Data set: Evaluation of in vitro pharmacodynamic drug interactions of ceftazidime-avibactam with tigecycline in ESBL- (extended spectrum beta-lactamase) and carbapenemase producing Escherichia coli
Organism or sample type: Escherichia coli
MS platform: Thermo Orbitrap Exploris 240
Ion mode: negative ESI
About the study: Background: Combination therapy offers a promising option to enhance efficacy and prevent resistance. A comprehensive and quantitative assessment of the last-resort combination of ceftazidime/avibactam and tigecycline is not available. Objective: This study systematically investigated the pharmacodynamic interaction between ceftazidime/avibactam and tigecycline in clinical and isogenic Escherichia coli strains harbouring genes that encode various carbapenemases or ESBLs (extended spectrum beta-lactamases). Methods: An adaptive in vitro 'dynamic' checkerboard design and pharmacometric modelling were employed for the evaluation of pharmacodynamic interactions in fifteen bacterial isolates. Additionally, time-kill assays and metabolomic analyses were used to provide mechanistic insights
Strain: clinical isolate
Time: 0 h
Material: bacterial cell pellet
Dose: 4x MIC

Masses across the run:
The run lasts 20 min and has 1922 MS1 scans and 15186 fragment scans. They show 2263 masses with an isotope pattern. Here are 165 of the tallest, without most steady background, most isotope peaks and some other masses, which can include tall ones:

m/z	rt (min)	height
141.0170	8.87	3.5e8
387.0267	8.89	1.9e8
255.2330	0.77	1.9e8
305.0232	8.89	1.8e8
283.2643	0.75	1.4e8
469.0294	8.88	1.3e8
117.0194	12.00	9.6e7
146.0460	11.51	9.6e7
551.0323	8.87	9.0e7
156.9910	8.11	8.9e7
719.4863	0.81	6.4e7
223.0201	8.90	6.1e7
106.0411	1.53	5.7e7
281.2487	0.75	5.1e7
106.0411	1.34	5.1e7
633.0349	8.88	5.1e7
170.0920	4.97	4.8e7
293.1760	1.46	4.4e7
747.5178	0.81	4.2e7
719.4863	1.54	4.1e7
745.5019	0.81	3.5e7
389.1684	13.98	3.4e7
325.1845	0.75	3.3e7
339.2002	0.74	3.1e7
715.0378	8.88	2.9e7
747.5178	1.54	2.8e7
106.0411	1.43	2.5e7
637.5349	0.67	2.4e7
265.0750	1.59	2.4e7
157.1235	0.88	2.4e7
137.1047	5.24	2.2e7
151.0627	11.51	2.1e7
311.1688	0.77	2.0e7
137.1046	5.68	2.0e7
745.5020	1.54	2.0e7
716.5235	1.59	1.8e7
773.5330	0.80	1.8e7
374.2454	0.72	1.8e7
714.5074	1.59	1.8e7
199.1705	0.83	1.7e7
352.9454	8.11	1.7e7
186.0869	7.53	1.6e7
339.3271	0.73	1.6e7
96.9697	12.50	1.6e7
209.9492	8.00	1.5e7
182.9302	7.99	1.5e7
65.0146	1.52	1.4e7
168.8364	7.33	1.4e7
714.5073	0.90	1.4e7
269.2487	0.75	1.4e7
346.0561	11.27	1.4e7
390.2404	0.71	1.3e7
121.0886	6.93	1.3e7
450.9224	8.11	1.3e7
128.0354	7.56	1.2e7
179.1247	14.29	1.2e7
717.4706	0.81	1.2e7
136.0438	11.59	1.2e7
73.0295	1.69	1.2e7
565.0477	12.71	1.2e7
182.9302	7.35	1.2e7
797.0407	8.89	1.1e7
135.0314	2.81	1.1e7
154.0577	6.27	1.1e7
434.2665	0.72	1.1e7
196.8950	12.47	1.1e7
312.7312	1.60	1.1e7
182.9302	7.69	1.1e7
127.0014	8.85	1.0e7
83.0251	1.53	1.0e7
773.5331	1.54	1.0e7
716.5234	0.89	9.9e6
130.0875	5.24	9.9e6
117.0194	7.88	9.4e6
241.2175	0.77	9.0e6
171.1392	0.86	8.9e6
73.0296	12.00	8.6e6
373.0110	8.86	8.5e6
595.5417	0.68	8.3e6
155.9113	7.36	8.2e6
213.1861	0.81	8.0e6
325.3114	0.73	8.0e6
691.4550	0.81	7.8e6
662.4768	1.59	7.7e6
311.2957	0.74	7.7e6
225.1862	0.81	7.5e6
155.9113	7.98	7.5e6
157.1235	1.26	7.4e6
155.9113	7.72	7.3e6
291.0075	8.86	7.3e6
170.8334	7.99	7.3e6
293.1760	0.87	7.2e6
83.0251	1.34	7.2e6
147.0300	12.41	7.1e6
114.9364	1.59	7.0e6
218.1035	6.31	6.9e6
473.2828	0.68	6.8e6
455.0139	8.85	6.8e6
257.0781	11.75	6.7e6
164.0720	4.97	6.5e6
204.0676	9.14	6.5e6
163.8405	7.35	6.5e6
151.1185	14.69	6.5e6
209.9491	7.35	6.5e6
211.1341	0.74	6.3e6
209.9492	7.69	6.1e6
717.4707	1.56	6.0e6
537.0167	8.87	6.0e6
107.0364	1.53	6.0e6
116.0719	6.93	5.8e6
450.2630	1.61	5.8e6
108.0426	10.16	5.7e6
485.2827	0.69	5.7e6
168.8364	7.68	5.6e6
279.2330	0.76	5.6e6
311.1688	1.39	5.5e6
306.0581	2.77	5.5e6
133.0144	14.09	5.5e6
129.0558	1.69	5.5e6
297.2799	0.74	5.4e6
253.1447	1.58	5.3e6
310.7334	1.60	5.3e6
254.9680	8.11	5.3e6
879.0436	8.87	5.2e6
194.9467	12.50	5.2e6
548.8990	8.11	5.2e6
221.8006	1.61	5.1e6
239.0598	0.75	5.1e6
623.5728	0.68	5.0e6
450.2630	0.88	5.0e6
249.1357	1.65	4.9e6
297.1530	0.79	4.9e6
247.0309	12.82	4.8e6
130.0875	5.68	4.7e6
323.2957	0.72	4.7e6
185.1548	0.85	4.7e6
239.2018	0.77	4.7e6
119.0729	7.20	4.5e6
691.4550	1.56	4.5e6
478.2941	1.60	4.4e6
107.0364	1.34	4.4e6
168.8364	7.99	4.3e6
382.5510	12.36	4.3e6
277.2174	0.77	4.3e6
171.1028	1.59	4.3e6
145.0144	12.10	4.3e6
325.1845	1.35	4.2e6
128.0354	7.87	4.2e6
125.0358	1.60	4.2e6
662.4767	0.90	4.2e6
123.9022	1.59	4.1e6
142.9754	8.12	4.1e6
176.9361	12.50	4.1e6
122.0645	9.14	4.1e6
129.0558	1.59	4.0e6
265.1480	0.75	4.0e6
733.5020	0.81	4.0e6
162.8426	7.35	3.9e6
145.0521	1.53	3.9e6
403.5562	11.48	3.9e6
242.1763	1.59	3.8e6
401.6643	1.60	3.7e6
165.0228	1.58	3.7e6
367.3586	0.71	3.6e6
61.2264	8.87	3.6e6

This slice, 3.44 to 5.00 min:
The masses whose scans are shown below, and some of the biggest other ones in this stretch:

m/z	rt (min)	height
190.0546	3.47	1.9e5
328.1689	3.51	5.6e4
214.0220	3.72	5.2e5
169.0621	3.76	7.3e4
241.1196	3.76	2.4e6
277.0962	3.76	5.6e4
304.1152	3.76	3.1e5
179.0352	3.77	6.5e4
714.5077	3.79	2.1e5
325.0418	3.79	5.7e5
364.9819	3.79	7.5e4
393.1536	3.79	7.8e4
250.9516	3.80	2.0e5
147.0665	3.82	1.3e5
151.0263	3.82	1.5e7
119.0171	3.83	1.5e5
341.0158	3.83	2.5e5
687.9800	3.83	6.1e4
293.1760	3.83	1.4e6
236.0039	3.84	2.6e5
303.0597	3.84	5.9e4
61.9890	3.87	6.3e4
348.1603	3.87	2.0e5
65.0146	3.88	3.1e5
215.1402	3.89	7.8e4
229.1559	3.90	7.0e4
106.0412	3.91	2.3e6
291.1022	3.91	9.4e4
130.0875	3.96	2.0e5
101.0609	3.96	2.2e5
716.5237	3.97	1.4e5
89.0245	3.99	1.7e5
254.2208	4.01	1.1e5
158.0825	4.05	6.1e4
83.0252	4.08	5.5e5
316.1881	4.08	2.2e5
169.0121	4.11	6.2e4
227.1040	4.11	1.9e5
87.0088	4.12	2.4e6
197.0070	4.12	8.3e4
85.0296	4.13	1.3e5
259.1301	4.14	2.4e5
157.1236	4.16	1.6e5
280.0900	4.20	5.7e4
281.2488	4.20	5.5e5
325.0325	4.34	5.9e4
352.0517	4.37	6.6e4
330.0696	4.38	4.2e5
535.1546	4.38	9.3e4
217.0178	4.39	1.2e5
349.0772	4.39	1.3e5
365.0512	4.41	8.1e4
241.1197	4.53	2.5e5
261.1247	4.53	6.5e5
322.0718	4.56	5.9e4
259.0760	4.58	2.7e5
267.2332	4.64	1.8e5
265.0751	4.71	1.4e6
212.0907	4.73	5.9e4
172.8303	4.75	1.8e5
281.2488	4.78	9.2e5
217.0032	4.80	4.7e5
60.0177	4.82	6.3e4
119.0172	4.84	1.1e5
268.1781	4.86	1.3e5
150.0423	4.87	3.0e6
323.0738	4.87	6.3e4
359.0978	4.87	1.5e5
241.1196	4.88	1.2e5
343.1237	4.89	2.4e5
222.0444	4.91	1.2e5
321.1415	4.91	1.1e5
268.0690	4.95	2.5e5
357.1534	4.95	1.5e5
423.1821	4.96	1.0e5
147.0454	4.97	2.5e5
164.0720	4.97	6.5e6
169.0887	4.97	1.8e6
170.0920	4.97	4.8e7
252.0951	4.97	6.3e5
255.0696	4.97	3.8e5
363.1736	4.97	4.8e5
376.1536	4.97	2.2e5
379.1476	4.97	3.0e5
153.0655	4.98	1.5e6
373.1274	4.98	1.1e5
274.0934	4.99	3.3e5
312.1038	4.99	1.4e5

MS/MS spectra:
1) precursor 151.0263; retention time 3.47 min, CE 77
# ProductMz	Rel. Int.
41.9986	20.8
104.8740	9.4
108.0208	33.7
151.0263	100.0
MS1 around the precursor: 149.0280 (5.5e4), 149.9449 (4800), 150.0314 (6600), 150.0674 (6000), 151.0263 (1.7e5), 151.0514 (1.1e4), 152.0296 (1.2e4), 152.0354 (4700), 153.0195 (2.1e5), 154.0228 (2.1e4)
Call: The ion is C5H3N4O2-. (p = 1.00).
Peak formulas, by exact mass:
m/z 41.9986 CNO-
m/z 108.0208 C4H2N3O-
m/z 151.0263 C5H3N4O2- precursor

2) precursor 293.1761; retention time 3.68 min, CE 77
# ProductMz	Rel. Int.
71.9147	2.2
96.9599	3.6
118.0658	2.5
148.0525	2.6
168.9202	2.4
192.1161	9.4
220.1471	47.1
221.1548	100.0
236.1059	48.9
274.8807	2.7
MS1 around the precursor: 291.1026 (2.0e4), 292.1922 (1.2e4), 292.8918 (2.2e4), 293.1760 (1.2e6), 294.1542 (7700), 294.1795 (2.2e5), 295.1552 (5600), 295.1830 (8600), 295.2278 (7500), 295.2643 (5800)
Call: The ion is best explained as C17H25O4-.
Peak formulas, by exact mass:
m/z 220.1471 C14H20O2-•
m/z 221.1548 C14H21O2-
m/z 236.1059 C13H16O4-•

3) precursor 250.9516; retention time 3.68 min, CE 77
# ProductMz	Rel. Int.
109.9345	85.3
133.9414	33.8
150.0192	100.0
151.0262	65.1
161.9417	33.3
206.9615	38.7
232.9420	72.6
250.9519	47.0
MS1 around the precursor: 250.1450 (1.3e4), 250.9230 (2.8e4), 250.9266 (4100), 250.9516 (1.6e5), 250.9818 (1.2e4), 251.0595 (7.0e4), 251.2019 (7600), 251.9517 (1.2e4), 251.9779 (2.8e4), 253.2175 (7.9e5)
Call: Likely inorganic or metal-containing ion. This scan alone may not settle the call. (p = 0.78)

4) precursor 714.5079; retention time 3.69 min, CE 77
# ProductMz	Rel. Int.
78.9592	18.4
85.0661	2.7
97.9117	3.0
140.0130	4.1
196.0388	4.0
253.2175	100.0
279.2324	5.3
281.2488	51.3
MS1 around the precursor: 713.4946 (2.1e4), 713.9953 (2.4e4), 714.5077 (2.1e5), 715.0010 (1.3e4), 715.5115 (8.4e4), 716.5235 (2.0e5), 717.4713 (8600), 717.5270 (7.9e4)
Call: Fragments are those of a phosphatidylethanolamine. Mass fits PE 16:1_18:1, C39H74NO8P, as [M-H]-.
Peak formulas, by exact mass:
m/z 78.9592 O3P-
m/z 140.0130 C2H7NO4P-
m/z 253.2175 C16H29O2-
m/z 279.2324 C18H31O2-
m/z 281.2488 C18H33O2-

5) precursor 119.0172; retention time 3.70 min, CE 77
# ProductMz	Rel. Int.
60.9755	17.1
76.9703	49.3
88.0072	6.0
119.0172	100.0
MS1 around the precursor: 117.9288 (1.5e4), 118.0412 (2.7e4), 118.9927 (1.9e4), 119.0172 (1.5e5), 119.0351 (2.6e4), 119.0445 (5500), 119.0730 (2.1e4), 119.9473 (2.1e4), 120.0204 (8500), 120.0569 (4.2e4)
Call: Ion formula probably C4H7O2S-. (p = 0.52).
Peak formulas, by exact mass:
m/z 60.9755 CHOS-
m/z 76.9703 CHO2S-
m/z 119.0172 C4H7O2S- precursor

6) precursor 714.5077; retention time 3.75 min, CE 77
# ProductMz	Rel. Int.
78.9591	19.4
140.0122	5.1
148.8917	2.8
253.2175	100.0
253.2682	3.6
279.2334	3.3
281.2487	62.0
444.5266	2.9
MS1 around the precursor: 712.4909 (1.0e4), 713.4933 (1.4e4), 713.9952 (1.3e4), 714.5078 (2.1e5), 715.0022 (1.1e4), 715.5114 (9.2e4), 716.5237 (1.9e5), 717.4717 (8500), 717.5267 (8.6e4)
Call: [M-H]- of PE 16:1_18:1, C39H74NO8P (rule-based lipid annotation).
Peak formulas, by exact mass:
m/z 78.9591 O3P-
m/z 140.0122 C2H7NO4P-
m/z 253.2175 C16H29O2-
m/z 281.2487 C18H33O2-

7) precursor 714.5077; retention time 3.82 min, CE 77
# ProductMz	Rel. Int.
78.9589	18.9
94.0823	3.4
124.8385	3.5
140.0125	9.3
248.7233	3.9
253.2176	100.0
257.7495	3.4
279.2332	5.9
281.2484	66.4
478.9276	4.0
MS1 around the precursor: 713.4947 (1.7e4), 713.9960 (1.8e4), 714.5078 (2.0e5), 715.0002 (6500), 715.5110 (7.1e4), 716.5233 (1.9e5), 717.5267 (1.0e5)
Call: The fragments point to phosphatidylethanolamine: PE 16:1_18:1, C39H74NO8P, [M-H]-. Double-bond positions are not determined.
Peak formulas, by exact mass:
m/z 78.9589 O3P-
m/z 140.0125 C2H7NO4P-
m/z 253.2176 C16H29O2-
m/z 279.2332 C18H31O2-
m/z 281.2484 C18H33O2-

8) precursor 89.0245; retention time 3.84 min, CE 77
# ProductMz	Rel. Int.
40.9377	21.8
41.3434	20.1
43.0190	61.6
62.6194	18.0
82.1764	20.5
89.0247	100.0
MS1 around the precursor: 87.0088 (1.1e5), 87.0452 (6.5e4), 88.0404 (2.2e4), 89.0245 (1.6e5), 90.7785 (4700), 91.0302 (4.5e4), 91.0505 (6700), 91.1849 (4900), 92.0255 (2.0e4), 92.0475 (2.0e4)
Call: The ion is C3H5O3-.

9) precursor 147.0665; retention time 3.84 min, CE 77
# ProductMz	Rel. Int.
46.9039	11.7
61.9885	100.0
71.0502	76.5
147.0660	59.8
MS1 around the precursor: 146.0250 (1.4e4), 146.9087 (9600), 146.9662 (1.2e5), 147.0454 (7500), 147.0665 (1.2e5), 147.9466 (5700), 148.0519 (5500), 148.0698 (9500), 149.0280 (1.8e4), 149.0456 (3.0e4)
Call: The ion is C6H11O4-. The spectrum may be mixed.

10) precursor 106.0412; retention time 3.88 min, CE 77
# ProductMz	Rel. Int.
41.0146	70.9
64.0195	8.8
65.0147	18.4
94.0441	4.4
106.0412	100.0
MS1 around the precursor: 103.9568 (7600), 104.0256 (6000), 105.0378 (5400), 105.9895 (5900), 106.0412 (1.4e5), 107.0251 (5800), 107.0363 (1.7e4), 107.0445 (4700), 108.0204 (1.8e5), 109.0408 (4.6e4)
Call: Ion C5H4N3-, likely [M-H]- of C5H5N3; structure open. (p = 0.90).
Peak formulas, by exact mass:
m/z 64.0195 C4H2N-
m/z 65.0147 C3HN2-
m/z 106.0412 C5H4N3- precursor
Ranked candidates for C5H5N3 [M-H]-:
5-ethynyl-1H-imidazol-2-amine, C#Cc1cnc(N)[nH]1, p=11%
CC(CC#N)=NC#N (in silico), p=4%
something else, p=85%

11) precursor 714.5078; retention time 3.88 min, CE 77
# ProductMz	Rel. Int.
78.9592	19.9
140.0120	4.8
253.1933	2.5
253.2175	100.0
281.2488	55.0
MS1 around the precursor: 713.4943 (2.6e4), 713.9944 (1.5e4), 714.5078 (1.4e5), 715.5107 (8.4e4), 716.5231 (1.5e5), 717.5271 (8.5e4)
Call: PE 16:1_18:1, C39H74NO8P, [M-H]-; phosphatidylethanolamine by its class-specific fragments. Chain lengths come from the fragments; sn-positions and double-bond positions are open.
Peak formulas, by exact mass:
m/z 78.9592 O3P-
m/z 140.0120 C2H7NO4P-
m/z 253.2175 C16H29O2-
m/z 281.2488 C18H33O2-

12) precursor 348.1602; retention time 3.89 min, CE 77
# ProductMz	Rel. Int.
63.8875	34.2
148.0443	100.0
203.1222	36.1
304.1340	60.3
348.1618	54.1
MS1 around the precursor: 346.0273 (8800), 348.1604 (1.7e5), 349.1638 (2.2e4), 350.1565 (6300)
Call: The ion is C14H26N3O5S-. (p = 0.95).
Peak formulas, by exact mass:
m/z 148.0443 C5H10NO2S-
m/z 203.1222 C9H19N2OS-
m/z 304.1340 C12H22N3O4S-
m/z 348.1618 C14H26N3O5S- precursor
Ranked candidates for C14H27N3O5S [M-H]-:
Val-Thr-Met, CSCCC(NC(=O)C(NC(=O)C(N)C(C)C)C(C)O)C(=O)O, p=34%
Thr-Val-Met, CSCCC(NC(=O)C(NC(=O)C(N)C(C)O)C(C)C)C(=O)O, p=16%
Thr-Met-Val, CSCCC(NC(=O)C(N)C(C)O)C(=O)NC(C(=O)O)C(C)C, p=5%
Met-Thr-Val, CSCCC(N)C(=O)NC(C(=O)NC(C(=O)O)C(C)C)C(C)O, p=4%
something else, p=41%

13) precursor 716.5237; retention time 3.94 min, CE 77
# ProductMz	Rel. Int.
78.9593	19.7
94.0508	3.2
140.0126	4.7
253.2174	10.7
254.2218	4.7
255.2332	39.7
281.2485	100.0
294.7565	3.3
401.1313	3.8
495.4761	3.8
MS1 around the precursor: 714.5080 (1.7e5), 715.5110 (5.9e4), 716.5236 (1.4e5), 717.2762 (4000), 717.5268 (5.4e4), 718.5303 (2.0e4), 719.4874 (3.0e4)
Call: Lipid: PE 16:0_18:1 (C39H76NO8P, [M-H]-).
Peak formulas, by exact mass:
m/z 78.9593 O3P-
m/z 140.0126 C2H7NO4P-
m/z 253.2174 C16H29O2-
m/z 255.2332 C16H31O2-
m/z 281.2485 C18H33O2-

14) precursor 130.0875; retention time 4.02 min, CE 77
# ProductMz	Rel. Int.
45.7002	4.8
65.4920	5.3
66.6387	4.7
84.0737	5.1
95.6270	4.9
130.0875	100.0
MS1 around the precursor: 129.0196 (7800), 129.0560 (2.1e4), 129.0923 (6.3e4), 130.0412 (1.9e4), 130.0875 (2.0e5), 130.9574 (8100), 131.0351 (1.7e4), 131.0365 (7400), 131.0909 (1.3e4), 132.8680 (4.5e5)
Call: The ion is C6H12NO2-. This scan alone may not settle the call.

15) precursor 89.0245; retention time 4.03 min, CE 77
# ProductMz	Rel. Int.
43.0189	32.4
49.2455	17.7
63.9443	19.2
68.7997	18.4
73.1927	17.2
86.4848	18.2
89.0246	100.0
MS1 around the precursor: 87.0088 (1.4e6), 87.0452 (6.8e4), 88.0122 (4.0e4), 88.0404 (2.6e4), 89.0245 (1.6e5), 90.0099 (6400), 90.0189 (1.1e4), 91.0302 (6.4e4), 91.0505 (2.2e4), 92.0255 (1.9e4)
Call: The ion is C3H5O3-.

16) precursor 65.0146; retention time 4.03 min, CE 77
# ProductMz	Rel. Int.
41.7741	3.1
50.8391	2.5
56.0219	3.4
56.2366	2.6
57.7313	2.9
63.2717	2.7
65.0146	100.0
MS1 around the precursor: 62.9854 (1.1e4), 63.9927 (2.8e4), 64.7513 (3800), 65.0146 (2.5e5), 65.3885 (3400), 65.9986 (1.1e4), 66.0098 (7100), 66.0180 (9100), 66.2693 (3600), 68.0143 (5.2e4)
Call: The ion is C3HN2-. This scan alone may not settle the call.

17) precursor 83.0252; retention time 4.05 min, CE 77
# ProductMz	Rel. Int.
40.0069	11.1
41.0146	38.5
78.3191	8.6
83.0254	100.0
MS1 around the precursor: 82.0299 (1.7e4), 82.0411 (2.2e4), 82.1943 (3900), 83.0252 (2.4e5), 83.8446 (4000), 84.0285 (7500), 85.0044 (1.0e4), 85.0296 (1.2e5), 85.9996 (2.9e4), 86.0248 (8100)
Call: Ion C3H3N2O-, likely [M-H]- of C3H4N2O; structure open. (p = 0.98).
Ranked candidates for C3H4N2O [M-H]-:
N-cyanoacetamide, CC(=O)NC#N, p=45%
something else, p=55%

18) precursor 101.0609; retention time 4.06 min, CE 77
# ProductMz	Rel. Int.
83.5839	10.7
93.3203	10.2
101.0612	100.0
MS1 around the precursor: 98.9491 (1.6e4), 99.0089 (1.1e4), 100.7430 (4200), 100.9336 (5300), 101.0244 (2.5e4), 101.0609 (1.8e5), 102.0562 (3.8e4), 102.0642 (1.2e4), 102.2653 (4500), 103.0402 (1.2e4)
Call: The ion is C5H9O2-. This scan alone may not settle the call.

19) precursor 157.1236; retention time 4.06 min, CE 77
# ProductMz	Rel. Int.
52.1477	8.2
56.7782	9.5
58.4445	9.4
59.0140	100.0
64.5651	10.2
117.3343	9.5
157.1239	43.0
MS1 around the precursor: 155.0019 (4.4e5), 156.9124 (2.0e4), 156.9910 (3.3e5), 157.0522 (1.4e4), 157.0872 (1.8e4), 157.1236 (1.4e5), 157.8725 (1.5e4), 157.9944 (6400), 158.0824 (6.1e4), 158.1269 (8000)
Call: The ion is C9H17O2-. This scan alone may not settle the call. (p = 0.98) The spectrum may be mixed.
Peak formulas, by exact mass:
m/z 59.0140 C2H3O2-
m/z 157.1239 C9H17O2- precursor

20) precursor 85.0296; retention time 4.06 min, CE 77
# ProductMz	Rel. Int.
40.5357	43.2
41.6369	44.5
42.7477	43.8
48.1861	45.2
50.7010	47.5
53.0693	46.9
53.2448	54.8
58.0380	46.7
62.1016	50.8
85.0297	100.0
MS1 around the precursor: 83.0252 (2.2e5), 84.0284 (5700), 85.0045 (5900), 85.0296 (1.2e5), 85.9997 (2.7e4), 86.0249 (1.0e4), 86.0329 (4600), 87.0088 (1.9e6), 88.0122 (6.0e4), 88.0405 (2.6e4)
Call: Ion formula probably C4H5O2-. This scan alone may not settle the call. Much of the strong signal is not assigned to this ion.

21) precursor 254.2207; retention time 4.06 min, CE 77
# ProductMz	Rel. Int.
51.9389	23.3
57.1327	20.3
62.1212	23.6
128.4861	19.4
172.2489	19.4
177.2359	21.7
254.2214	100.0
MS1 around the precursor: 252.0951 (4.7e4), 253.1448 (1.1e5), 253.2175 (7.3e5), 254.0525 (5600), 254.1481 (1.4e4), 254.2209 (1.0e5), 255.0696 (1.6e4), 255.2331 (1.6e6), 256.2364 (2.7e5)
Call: Ion formula probably C16H29O2-. The selected precursor is its M+1 isotope peak.

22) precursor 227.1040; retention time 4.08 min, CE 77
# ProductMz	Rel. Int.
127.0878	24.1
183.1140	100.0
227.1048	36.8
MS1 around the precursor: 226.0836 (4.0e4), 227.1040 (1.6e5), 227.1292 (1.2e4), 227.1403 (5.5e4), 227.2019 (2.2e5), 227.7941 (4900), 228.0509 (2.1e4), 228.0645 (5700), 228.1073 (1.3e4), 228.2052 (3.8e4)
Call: Ion C10H15N2O4-, likely [M-H]- of C10H16N2O4; structure open. (p = 0.88) The spectrum may be mixed.
Peak formulas, by exact mass:
m/z 127.0878 C6H11N2O-
m/z 183.1140 C9H15N2O2-
m/z 227.1048 C10H15N2O4- precursor

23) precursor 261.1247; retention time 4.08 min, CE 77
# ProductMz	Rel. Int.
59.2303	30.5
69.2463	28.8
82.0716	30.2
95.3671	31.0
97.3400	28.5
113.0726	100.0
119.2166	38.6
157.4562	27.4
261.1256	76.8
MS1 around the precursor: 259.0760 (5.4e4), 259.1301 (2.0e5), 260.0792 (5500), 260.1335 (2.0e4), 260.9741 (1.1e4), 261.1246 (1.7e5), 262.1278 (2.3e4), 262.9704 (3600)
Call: The ion is C14H17N2O3-. This scan alone may not settle the call. Much of the strong signal is not assigned to this ion.

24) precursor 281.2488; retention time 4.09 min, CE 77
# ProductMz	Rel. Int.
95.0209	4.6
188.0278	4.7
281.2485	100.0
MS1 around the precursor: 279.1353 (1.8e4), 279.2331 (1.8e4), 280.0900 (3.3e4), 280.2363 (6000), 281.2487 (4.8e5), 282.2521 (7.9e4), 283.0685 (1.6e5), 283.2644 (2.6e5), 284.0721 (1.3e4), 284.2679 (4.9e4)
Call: The ion is C18H33O2-. This scan alone may not settle the call.

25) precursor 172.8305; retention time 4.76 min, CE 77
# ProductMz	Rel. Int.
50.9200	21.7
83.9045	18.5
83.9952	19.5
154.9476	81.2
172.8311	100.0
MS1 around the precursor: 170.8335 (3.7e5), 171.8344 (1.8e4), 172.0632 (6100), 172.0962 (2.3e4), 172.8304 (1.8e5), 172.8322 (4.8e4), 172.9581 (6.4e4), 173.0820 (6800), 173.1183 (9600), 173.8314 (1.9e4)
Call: Likely inorganic or metal-containing ion. (p = 0.65)

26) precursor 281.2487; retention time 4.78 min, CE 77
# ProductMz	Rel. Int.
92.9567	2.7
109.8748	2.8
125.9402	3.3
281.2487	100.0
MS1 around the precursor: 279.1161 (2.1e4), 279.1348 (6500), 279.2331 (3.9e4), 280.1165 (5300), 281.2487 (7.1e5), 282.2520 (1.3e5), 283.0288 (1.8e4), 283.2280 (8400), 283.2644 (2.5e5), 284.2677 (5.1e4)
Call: The ion is C18H33O2-.

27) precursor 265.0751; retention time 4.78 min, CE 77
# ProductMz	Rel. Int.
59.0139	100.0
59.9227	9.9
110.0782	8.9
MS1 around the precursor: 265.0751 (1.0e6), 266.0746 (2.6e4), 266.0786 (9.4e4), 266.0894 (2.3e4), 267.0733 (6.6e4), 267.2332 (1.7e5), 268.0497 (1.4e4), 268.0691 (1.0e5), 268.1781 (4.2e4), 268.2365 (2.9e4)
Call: Ion C10H17O6S-, likely [M-H]- of C10H18O6S; structure open. This scan alone may not settle the call. (p = 0.72).
Peak formulas, by exact mass:
m/z 59.0139 C2H3O2-

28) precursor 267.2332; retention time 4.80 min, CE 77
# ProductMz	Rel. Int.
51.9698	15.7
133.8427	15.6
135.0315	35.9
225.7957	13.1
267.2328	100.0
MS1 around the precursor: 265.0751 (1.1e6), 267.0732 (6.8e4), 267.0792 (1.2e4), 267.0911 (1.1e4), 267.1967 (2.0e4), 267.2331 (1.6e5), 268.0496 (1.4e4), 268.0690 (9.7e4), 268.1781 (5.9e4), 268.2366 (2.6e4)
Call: Ion formula probably C17H31O2-.

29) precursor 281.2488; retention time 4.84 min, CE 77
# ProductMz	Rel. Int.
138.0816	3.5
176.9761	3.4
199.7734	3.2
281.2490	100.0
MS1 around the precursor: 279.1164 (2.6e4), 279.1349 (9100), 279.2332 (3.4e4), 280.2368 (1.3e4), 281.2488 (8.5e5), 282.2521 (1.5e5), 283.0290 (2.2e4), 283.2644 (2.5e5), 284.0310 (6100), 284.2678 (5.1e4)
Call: The ion is C18H33O2-.

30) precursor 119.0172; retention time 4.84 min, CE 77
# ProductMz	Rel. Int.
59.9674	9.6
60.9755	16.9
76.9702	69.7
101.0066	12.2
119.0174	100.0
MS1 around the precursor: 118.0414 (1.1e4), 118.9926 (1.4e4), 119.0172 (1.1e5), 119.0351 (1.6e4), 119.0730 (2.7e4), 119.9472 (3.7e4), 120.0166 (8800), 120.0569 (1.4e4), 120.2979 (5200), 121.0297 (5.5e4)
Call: Ion formula probably C4H7O2S-. (p = 0.51). Likely class: Sulfonyls.
Peak formulas, by exact mass:
m/z 60.9755 CHOS-
m/z 76.9702 CHO2S-
m/z 101.0066 C4H5OS-
m/z 119.0174 C4H7O2S- precursor

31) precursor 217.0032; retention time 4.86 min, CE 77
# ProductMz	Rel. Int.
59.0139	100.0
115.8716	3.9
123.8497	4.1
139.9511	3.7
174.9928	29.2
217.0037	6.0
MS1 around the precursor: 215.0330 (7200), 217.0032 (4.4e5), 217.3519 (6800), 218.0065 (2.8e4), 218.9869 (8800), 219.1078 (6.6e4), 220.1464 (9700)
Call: Candidate ion formulas, none certain: C4H11O6P2- 0.16. Neutral losses: C2H2O to 174.9928.

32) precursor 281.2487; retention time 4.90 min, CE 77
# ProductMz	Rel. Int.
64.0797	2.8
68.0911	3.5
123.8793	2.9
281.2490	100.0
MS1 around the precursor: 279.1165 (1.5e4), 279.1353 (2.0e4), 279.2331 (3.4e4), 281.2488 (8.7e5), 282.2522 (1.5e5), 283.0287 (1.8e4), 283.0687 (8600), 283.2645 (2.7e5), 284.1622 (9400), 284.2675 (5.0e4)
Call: The ion is C18H33O2-.

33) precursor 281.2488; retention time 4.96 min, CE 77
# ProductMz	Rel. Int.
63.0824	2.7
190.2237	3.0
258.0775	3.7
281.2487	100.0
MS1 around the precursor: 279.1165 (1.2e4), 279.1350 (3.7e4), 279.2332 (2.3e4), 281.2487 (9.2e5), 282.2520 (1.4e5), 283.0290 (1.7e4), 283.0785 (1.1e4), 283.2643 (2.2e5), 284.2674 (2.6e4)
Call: The ion is C18H33O2-.

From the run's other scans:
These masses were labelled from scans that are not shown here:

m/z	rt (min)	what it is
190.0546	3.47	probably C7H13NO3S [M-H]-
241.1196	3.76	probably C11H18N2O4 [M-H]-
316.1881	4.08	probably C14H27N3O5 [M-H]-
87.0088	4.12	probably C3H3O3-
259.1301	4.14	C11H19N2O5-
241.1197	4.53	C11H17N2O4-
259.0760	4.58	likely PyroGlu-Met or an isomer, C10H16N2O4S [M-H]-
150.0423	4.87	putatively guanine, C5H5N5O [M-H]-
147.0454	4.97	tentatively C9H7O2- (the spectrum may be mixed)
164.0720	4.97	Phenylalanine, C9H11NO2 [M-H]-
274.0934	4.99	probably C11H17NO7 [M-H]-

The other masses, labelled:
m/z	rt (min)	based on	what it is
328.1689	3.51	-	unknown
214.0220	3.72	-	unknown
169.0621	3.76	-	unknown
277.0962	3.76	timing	probably [M+Cl]- of the molecule that gives 241.1196 (C11H18N2O4)
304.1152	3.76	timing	probably [M+NO3]- of the molecule that gives 241.1196 (C11H18N2O4)
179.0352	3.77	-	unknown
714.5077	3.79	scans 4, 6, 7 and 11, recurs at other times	PE 16:1_18:1, C39H74NO8P [M-H]- (perhaps background, or a peak's tail)
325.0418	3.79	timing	probably [2M+Na-2H]- of the molecule that gives 151.0263 (C5H4N4O2)
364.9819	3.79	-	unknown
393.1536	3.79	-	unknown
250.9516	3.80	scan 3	probably an inorganic or metal-containing ion
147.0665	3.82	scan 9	probably C6H11O4- (the spectrum may be mixed)
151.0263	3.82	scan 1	C5H3N4O2-, which with 303.0597 and 325.0418 fits [M-H]- of C5H4N4O2
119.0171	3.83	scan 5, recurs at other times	tentatively C4H7O2S- (perhaps background, or a peak's tail)
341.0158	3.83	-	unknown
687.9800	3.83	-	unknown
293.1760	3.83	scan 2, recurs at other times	C17H25O4- (perhaps background, or a peak's tail)
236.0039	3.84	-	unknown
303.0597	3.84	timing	probably [2M-H]- of the molecule that gives 151.0263 (C5H4N4O2)
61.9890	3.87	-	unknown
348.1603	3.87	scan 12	C14H26N3O5S-
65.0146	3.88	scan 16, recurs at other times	probably C3HN2- (perhaps background, or a peak's tail)
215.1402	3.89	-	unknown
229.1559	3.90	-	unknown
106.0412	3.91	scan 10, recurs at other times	probably C5H5N3 [M-H]- (perhaps background, or a peak's tail)
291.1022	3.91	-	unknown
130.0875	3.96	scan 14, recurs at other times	probably C6H12NO2- (perhaps background, or a peak's tail)
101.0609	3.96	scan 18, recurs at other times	probably C5H9O2- (perhaps background, or a peak's tail)
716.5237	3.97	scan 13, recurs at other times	PE 16:0_18:1, C39H76NO8P [M-H]- (perhaps background, or a peak's tail)
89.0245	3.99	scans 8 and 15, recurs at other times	probably C3H5O3- (perhaps background, or a peak's tail)
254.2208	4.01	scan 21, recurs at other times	perhaps an isotope peak of C16H29O2- (perhaps background, or a peak's tail)
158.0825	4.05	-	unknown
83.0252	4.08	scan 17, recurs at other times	probably C3H4N2O [M-H]- (perhaps background, or a peak's tail)
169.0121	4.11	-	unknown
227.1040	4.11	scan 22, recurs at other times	probably C10H16N2O4 [M-H]- (the spectrum may be mixed) (perhaps background, or a peak's tail)
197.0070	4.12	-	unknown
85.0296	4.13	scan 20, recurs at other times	tentatively C4H5O2- (the spectrum may be mixed) (perhaps background, or a peak's tail)
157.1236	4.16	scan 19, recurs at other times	probably C9H17O2- (the spectrum may be mixed) (perhaps background, or a peak's tail)
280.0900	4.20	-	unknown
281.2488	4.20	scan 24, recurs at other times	probably C18H33O2- (perhaps background, or a peak's tail)
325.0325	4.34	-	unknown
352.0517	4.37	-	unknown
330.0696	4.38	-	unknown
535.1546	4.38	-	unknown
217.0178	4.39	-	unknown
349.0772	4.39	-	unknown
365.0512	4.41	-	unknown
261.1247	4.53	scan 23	probably C14H17N2O3- (the spectrum may be mixed)
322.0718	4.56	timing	probably [M+NO3]- of the molecule that gives 259.0760 (likely PyroGlu-Met or an isomer)
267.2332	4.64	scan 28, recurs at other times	tentatively C17H31O2- (perhaps background, or a peak's tail)
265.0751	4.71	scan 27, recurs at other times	probably C10H18O6S [M-H]- (perhaps background, or a peak's tail)
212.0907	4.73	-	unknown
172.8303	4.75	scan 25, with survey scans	probably an isotope peak of 170.8335
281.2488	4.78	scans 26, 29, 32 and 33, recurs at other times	probably C18H33O2- (perhaps background, or a peak's tail)
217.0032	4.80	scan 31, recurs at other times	unknown (perhaps background, or a peak's tail)
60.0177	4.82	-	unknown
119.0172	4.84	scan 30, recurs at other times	tentatively C4H7O2S- (perhaps background, or a peak's tail)
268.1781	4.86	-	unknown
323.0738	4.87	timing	probably [2M+Na-2H]- of the molecule that gives 150.0423 (putatively guanine)
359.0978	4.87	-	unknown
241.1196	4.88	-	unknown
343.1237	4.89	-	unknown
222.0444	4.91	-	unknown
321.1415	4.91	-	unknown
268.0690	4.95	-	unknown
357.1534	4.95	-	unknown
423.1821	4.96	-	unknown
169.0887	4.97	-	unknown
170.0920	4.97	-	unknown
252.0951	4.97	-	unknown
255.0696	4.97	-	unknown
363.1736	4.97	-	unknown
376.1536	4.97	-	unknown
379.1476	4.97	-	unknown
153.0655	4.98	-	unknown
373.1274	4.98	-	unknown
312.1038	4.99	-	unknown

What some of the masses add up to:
- At 3.76 min, 3 masses probably come from one molecule, C11H18N2O4: 241.1196 [M-H]-, 277.0962 [M+Cl]- and 304.1152 [M+NO3]-.
- At 3.82 min, 3 masses probably come from one molecule, C5H4N4O2: 151.0263 [M-H]-, 303.0597 [2M-H]- and 325.0418 [2M+Na-2H]-.
- At 4.58 min, 2 masses probably come from one molecule, likely PyroGlu-Met or an isomer (C10H16N2O4S): 259.0760 [M-H]- and 322.0718 [M+NO3]-.
- At 4.87 min, 2 masses probably come from one molecule, putatively guanine (C5H5N5O): 150.0423 [M-H]- and 323.0738 [2M+Na-2H]-.